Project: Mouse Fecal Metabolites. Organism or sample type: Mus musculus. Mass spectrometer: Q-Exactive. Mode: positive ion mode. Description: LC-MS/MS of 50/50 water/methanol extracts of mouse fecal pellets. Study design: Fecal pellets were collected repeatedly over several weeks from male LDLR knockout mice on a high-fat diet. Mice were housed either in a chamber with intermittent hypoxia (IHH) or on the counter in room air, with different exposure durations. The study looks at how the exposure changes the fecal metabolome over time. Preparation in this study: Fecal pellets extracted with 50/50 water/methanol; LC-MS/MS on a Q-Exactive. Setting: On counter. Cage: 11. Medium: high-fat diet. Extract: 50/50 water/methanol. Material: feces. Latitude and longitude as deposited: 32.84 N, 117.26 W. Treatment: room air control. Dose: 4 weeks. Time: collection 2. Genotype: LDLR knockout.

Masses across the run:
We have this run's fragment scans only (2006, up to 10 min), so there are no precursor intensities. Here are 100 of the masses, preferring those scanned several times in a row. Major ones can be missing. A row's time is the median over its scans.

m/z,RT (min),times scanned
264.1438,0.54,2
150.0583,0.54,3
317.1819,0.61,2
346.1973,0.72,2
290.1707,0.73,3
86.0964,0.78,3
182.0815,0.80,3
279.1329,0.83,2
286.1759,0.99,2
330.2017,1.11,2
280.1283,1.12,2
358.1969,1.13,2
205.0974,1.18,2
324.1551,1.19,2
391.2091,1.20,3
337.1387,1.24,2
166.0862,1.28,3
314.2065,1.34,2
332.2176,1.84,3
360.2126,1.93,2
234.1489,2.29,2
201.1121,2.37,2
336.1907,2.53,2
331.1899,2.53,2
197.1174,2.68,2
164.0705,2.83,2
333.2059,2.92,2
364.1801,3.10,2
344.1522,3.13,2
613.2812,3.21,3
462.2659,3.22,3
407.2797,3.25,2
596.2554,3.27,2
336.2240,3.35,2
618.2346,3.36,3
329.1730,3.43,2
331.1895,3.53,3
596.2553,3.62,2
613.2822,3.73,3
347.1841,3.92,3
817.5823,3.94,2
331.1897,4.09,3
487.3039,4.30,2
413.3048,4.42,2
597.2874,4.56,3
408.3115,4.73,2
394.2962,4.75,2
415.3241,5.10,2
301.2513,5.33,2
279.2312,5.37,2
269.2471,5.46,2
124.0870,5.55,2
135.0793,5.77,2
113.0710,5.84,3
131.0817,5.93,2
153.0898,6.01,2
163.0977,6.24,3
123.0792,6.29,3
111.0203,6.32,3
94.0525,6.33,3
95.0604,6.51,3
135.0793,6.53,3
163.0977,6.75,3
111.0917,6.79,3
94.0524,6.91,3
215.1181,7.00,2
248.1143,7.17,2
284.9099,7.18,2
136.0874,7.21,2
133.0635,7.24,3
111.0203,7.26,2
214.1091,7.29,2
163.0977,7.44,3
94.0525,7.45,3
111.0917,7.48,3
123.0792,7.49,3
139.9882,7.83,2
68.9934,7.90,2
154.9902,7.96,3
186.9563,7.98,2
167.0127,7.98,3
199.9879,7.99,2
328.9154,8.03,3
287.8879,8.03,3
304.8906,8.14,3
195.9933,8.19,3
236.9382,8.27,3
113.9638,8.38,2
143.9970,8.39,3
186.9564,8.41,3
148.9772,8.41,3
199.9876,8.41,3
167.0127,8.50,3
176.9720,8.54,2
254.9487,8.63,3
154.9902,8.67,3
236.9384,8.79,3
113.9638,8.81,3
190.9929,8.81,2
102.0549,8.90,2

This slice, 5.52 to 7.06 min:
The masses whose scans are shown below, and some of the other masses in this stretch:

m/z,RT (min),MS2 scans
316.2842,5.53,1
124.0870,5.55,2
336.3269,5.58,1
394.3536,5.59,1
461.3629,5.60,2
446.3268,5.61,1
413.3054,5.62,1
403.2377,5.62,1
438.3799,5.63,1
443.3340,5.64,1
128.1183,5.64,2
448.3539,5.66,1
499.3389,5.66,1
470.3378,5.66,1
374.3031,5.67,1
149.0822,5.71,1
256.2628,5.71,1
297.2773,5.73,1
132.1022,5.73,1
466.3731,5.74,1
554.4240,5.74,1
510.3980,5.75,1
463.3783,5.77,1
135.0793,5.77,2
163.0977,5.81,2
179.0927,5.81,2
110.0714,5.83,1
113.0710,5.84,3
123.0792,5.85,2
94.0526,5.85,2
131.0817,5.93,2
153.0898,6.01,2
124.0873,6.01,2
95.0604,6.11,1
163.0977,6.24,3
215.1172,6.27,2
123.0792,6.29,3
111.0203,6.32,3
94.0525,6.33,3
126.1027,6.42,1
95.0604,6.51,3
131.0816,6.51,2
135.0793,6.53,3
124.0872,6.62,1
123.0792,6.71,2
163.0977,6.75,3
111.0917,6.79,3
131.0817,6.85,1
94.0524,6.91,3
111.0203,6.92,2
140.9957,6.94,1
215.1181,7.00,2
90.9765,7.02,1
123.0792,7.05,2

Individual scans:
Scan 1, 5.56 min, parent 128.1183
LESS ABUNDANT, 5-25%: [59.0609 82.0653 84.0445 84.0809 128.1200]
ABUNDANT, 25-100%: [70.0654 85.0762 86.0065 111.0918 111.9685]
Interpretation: Likely formula C6H13N3 ([M+H]+, ion C6H14N3+).
Fragment ions: 59.0609: C2H7N2+ | 70.0654: C4H8N+ | 82.0653: C5H8N+ | 84.0809: C5H10N+ | 85.0762: C4H9N2+ | 111.0918: C6H11N2+

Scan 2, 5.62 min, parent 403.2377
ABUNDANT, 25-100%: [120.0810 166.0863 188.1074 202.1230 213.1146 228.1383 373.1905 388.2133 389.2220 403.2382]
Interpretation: Tentative formulas, best first: C26H31N2O2+, score 0.59. The first would be C26H30N2O2 as [M+H]+. Assuming C26H31N2O2+: fragment formulas: 389.2220 C25H29N2O2+, 373.1905 C24H25N2O2+, 228.1383 C15H18NO+, 202.1230 C13H16NO+, 188.1074 C12H14NO+, 166.0863 C9H12NO2+, 120.0810 C8H10N+. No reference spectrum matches.

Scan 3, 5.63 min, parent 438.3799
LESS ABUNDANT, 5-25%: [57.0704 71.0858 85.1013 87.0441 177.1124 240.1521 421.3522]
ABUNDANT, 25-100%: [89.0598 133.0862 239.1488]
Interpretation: Likely formula C23H48O6 ([M+NH4]+, ion C23H52NO6+).
Ranked candidates for C23H48O6 [M+NH4]+: 2-[2-[2-[2-(2-tridecoxyethoxy)ethoxy]ethoxy]ethoxy]ethanol, CCCCCCCCCCCCCOCCOCCOCCOCCOCCO: 0.13 | CCCCCCCCCCCC(C)OCCOCCOCCOCCOCCO (in silico): 0.08 | CCCCCCCC(CCCCC)OCCOCCOCCOCCOCCO: 0.03 | none of these: 0.76
Fragment ions: 57.0704: C4H9+ | 71.0858: C5H11+ | 85.1013: C6H13+ | 87.0441: C4H7O2+ | 239.1488: C10H23O6+ | 421.3522: C23H49O6+

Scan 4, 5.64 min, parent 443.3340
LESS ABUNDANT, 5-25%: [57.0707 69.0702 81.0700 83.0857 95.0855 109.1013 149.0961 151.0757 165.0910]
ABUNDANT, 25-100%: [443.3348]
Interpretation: Appears at about the same time as scan 3, and together they fit one molecule, C23H48O6, as [M+NH4]+ there and [M+Na]+ here. From this scan alone: Small ions: 109.1013 C8H13+, 95.0855 C7H11+, 83.0857 C6H11+, 81.0700 C6H9+, 69.0702 C5H9+, 57.0707 C4H9+. Formula: undetermined. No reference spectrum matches.

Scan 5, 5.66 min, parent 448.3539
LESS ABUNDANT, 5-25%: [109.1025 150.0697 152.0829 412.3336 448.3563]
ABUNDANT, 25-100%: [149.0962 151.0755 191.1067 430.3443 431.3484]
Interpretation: Neutral losses: H2O to 430.3443, 2 H2O to 412.3336. Tentative formulas, best first: C26H46N3O3+, score 0.78; C24H51NO4P+, score 0.22. The first would be C26H45N3O3 as [M+H]+. Assuming C26H46N3O3+: assigned ions: 430.3443 C26H44N3O2+, 412.3336 C26H42N3O+, 191.1067 C12H15O2+, 151.0755 C9H11O2+, 149.0962 C10H13O+. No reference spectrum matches.

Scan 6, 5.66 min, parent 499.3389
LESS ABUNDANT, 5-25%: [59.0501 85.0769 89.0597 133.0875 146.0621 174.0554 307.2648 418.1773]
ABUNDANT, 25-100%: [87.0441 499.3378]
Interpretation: Ion formula probably C29H48NaO5+. This spectrum alone may not be enough to confirm it.
Ranked candidates for C29H48O5 [M+Na]+: CC1=C(C)C(=O)C(CCC(C)(O)CCCC(C)CCCC(C)CCCC(C)C(=O)O)=C(C)C1=O: 0.15 | Cc1c(C)c2c(c(C)c1O)CCC(C)(CCCC(C)CCCC(C)(O)CCCC(C)C(=O)O)O2 (in silico): 0.06 | none of these: 0.79
Fragment ions: 59.0501: C3H7O+ | 87.0441: C4H7O2+ | 307.2648: C20H35O2+ | 499.3378: C29H48NaO5+ (precursor)

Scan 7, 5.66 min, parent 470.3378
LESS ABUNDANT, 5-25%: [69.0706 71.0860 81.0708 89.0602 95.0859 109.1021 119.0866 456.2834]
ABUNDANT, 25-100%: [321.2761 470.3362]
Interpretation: Small ions: 119.0866 C9H11+, 109.1021 C8H13+, 95.0859 C7H11+, 89.0602 C4H9O2+, 81.0708 C6H9+, 71.0860 C5H11+, 69.0706 C5H9+. Often a marker: 89.0602 (polyethylene glycol unit); isomers are possible. Formula: undetermined. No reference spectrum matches.

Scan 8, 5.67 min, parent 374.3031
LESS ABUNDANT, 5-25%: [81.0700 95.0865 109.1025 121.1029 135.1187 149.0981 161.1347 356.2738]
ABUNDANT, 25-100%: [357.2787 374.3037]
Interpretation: Ion formula probably C24H40NO2+. This scan alone may not settle the call.

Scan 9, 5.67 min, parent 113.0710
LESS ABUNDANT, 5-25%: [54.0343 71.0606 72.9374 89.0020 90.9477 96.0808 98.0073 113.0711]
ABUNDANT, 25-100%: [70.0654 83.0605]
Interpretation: Likely formula C5H8N2O ([M+H]+, ion C5H9N2O+).
Fragment ions: 54.0343: C3H4N+ | 70.0654: C4H8N+ | 71.0606: C3H7N2+ | 83.0605: C4H7N2+ | 113.0711: C5H9N2O+ (precursor)

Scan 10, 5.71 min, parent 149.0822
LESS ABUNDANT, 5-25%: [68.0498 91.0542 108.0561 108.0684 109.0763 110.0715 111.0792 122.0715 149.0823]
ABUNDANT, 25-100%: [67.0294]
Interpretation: Likely formula C7H8N4 ([M+H]+, ion C7H9N4+).
Ranked candidates for C7H8N4 [M+H]+: (2,6-dimethylpyrimidin-4-yl)cyanamide, Cc1cc(NC#N)nc(C)n1: 0.40 | (4,6-Dimethylpyrimidin-2-yl)cyanamide, Cc1cc(C)nc(NC#N)n1: 0.14 | 5,7-dimethyl-[1,2,4]triazolo[1,5-a]pyrimidine, Cc1cc(C)n2ncnc2n1: 0.10 | none of these: 0.36
Fragment ions: 67.0294: C3H3N2+ | 68.0498: C4H6N+ | 108.0561: C5H6N3+ | 108.0684: C6H8N2+• | 109.0763: C6H9N2+ | 110.0715: C5H8N3+ | 122.0715: C6H8N3+ | 149.0823: C7H9N4+ (precursor)

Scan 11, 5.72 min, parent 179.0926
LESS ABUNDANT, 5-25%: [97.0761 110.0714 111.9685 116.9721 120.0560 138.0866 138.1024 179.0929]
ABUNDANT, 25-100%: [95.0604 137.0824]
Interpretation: Likely formula C8H10N4O ([M+H]+, ion C8H11N4O+).
Fragment ions: 95.0604: C5H7N2+ | 97.0761: C5H9N2+ | 110.0714: C5H8N3+ | 120.0560: C6H6N3+ | 137.0824: C6H9N4+ | 179.0929: C8H11N4O+ (precursor)

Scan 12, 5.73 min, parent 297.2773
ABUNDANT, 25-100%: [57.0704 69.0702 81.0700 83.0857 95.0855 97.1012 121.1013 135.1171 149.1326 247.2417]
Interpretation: A weak lead: FA 18:1 methyl ester, C19H36O2, [M+H]+.
Fragment ions: 57.0704: C4H9+ | 69.0702: C5H9+ | 81.0700: C6H9+ | 83.0857: C6H11+ | 95.0855: C7H11+ | 97.1012: C7H13+ | 135.1171: C10H15+ | 149.1326: C11H17+ | 247.2417: C18H31+

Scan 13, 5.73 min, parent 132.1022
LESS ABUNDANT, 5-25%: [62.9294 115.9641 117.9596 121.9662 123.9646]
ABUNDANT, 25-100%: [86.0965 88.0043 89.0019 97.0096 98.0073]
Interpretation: Tentatively Leucine, CC(C)CC(N)C(=O)O or a related isomer (C6H13NO2, [M+H]+). Much of the strong signal is not assigned to this ion.

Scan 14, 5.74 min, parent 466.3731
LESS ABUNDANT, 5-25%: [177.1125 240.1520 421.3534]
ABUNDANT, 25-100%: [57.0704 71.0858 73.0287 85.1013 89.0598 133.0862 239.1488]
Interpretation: Likely formula C24H48O7 ([M+NH4]+, ion C24H52NO7+). This scan alone may not settle the call.
Ranked candidates for C24H48O7 [M+NH4]+: CCCCCCCCCCCCCC(=O)OCCOCCOCCOCCOCCO: 0.06 | CCCCCCCCCCCCCOCCOCCOCCOCCOCCOC=O (in silico): 0.05 | CCCCCCCCCCCCOCCOCCOCCOCCOCCOC(C)=O: 0.03 | none of these: 0.86
Fragment ions: 57.0704: C4H9+ | 71.0858: C5H11+ | 73.0287: C3H5O2+ | 85.1013: C6H13+ | 239.1488: C10H23O6+ | 421.3534: C23H49O6+

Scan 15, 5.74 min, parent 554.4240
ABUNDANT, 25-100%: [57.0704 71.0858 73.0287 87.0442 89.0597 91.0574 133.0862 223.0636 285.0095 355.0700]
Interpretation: Likely formula C28H56O9 ([M+NH4]+, ion C28H60NO9+).
Ranked candidates for C28H56O9 [M+NH4]+: CCCCCCCCCCCCCC(=O)OCCOCCOCCOCCOCCOCCOCCO: 0.32 | none of these: 0.68
Fragment ions: 57.0704: C4H9+ | 71.0858: C5H11+ | 73.0287: C3H5O2+ | 87.0442: C4H7O2+ | 89.0597: C4H9O2+ | 133.0862: C6H13O3+

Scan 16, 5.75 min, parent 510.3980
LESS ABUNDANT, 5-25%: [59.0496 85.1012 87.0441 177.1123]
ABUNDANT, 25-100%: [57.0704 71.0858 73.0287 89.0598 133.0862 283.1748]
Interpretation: Likely formula C26H52O8 ([M+NH4]+, ion C26H56NO8+).
Fragment ions: 57.0704: C4H9+ | 59.0496: C3H7O+ | 71.0858: C5H11+ | 73.0287: C3H5O2+ | 85.1012: C6H13+ | 87.0441: C4H7O2+ | 89.0598: C4H9O2+ | 133.0862: C6H13O3+ | 177.1123: C8H17O4+ | 283.1748: C12H27O7+

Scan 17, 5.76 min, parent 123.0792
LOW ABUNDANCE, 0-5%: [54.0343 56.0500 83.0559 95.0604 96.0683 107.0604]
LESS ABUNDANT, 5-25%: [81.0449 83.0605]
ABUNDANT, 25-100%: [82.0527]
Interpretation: Small ions: 83.0605 C4H7N2+, 81.0449 C4H5N2+. Formula: undetermined. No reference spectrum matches.

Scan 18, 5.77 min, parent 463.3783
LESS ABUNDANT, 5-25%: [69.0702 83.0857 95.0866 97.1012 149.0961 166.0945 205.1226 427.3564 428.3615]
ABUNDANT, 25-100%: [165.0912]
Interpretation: Tentatively Cc1c(C)c2c(c(C)c1O)CCC(C)(CCCC(C)CCCC(C)(O)CCCC(C)(C)O)O2 or a related isomer (C29H50O4, [M+H]+). Class: Prenol lipids.
Ranked candidates for C29H50O4 [M+H]+: Cc1c(C)c2c(c(C)c1O)CCC(C)(CCCC(C)CCCC(C)(O)CCCC(C)(C)O)O2: 0.15 | Cc1c(C)c2c(c(C)c1O)CCC(C)(CCCC(C)CC(O)CC(C)CCCC(C)(C)O)O2: 0.05 | none of these: 0.80
Fragment ions: 69.0702: C5H9+ | 83.0857: C6H11+ | 95.0866: C7H11+ | 97.1012: C7H13+ | 149.0961: C10H13O+ | 165.0912: C10H13O2+ | 205.1226: C13H17O2+ | 427.3564: C29H47O2+

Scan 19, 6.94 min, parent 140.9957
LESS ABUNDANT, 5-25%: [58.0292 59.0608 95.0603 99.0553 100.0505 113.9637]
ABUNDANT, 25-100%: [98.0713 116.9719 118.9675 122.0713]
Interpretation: Formula: undetermined. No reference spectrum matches.

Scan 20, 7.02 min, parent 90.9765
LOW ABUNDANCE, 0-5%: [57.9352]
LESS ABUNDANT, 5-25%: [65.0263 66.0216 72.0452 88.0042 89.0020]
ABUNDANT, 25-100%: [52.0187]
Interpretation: Formula: undetermined. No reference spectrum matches.

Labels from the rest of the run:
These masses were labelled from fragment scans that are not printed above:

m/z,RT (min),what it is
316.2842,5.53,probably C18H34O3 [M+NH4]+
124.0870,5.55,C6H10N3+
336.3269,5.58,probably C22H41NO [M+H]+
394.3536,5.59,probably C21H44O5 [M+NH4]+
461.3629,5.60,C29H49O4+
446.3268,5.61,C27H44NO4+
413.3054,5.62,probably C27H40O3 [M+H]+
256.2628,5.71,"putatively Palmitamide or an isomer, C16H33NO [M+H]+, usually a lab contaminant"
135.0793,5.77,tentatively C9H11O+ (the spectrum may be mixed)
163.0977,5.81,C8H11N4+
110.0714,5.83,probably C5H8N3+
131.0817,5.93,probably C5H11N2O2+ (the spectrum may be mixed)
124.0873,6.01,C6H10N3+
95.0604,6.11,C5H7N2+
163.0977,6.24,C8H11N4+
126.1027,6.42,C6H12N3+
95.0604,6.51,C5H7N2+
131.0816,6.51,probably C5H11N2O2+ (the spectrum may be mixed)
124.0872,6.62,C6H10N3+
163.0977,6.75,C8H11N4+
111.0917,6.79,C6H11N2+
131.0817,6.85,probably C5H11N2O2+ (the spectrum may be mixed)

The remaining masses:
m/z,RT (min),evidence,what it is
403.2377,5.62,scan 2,unassigned
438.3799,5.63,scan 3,probably C23H48O6 [M+NH4]+
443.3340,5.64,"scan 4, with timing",probably [M+Na]+ of the molecule that gives 438.3799 (C23H48O6)
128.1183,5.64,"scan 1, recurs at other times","probably C6H13N3 [M+H]+ (perhaps background, or a peak's tail)"
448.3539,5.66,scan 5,unassigned
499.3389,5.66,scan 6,tentatively C29H48NaO5+
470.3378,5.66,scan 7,unassigned
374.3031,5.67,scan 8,tentatively C24H40NO2+
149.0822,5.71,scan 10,probably C7H8N4 [M+H]+
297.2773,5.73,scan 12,"tentatively FA 18:1 methyl ester, C19H36O2 [M+H]+"
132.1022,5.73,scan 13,"tentatively Leucine or an isomer, C6H13NO2 [M+H]+ (the spectrum may be mixed)"
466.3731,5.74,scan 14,"probably C24H48O7 [M+NH4]+, in a PEG-type series, so probably a contaminant"
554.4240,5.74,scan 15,"probably C28H56O9 [M+NH4]+, in a PEG-type series, so probably a contaminant"
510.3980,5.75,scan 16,"probably C26H52O8 [M+NH4]+, in a PEG-type series, so probably a contaminant"
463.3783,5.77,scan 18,"tentatively Cc1c(C)c2c(c(C)c1O)CCC(C)(CCCC(C)CCCC(C)(O)CCCC(C)(C)O)O2 or an isomer, C29H50O4 [M+H]+"
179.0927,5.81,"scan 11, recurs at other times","probably C8H10N4O [M+H]+ (perhaps background, or a peak's tail)"
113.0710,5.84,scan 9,probably C5H8N2O [M+H]+
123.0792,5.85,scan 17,unassigned
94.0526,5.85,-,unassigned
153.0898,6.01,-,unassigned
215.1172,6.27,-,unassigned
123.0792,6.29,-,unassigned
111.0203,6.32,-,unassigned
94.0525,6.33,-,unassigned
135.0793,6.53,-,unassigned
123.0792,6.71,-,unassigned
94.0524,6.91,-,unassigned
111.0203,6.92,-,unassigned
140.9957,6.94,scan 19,unassigned
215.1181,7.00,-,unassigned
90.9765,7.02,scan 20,unassigned
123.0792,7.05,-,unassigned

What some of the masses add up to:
- At 5.63 min, 2 masses probably come from one molecule, C23H48O6: 438.3799 [M+NH4]+ and 443.3340 [M+Na]+.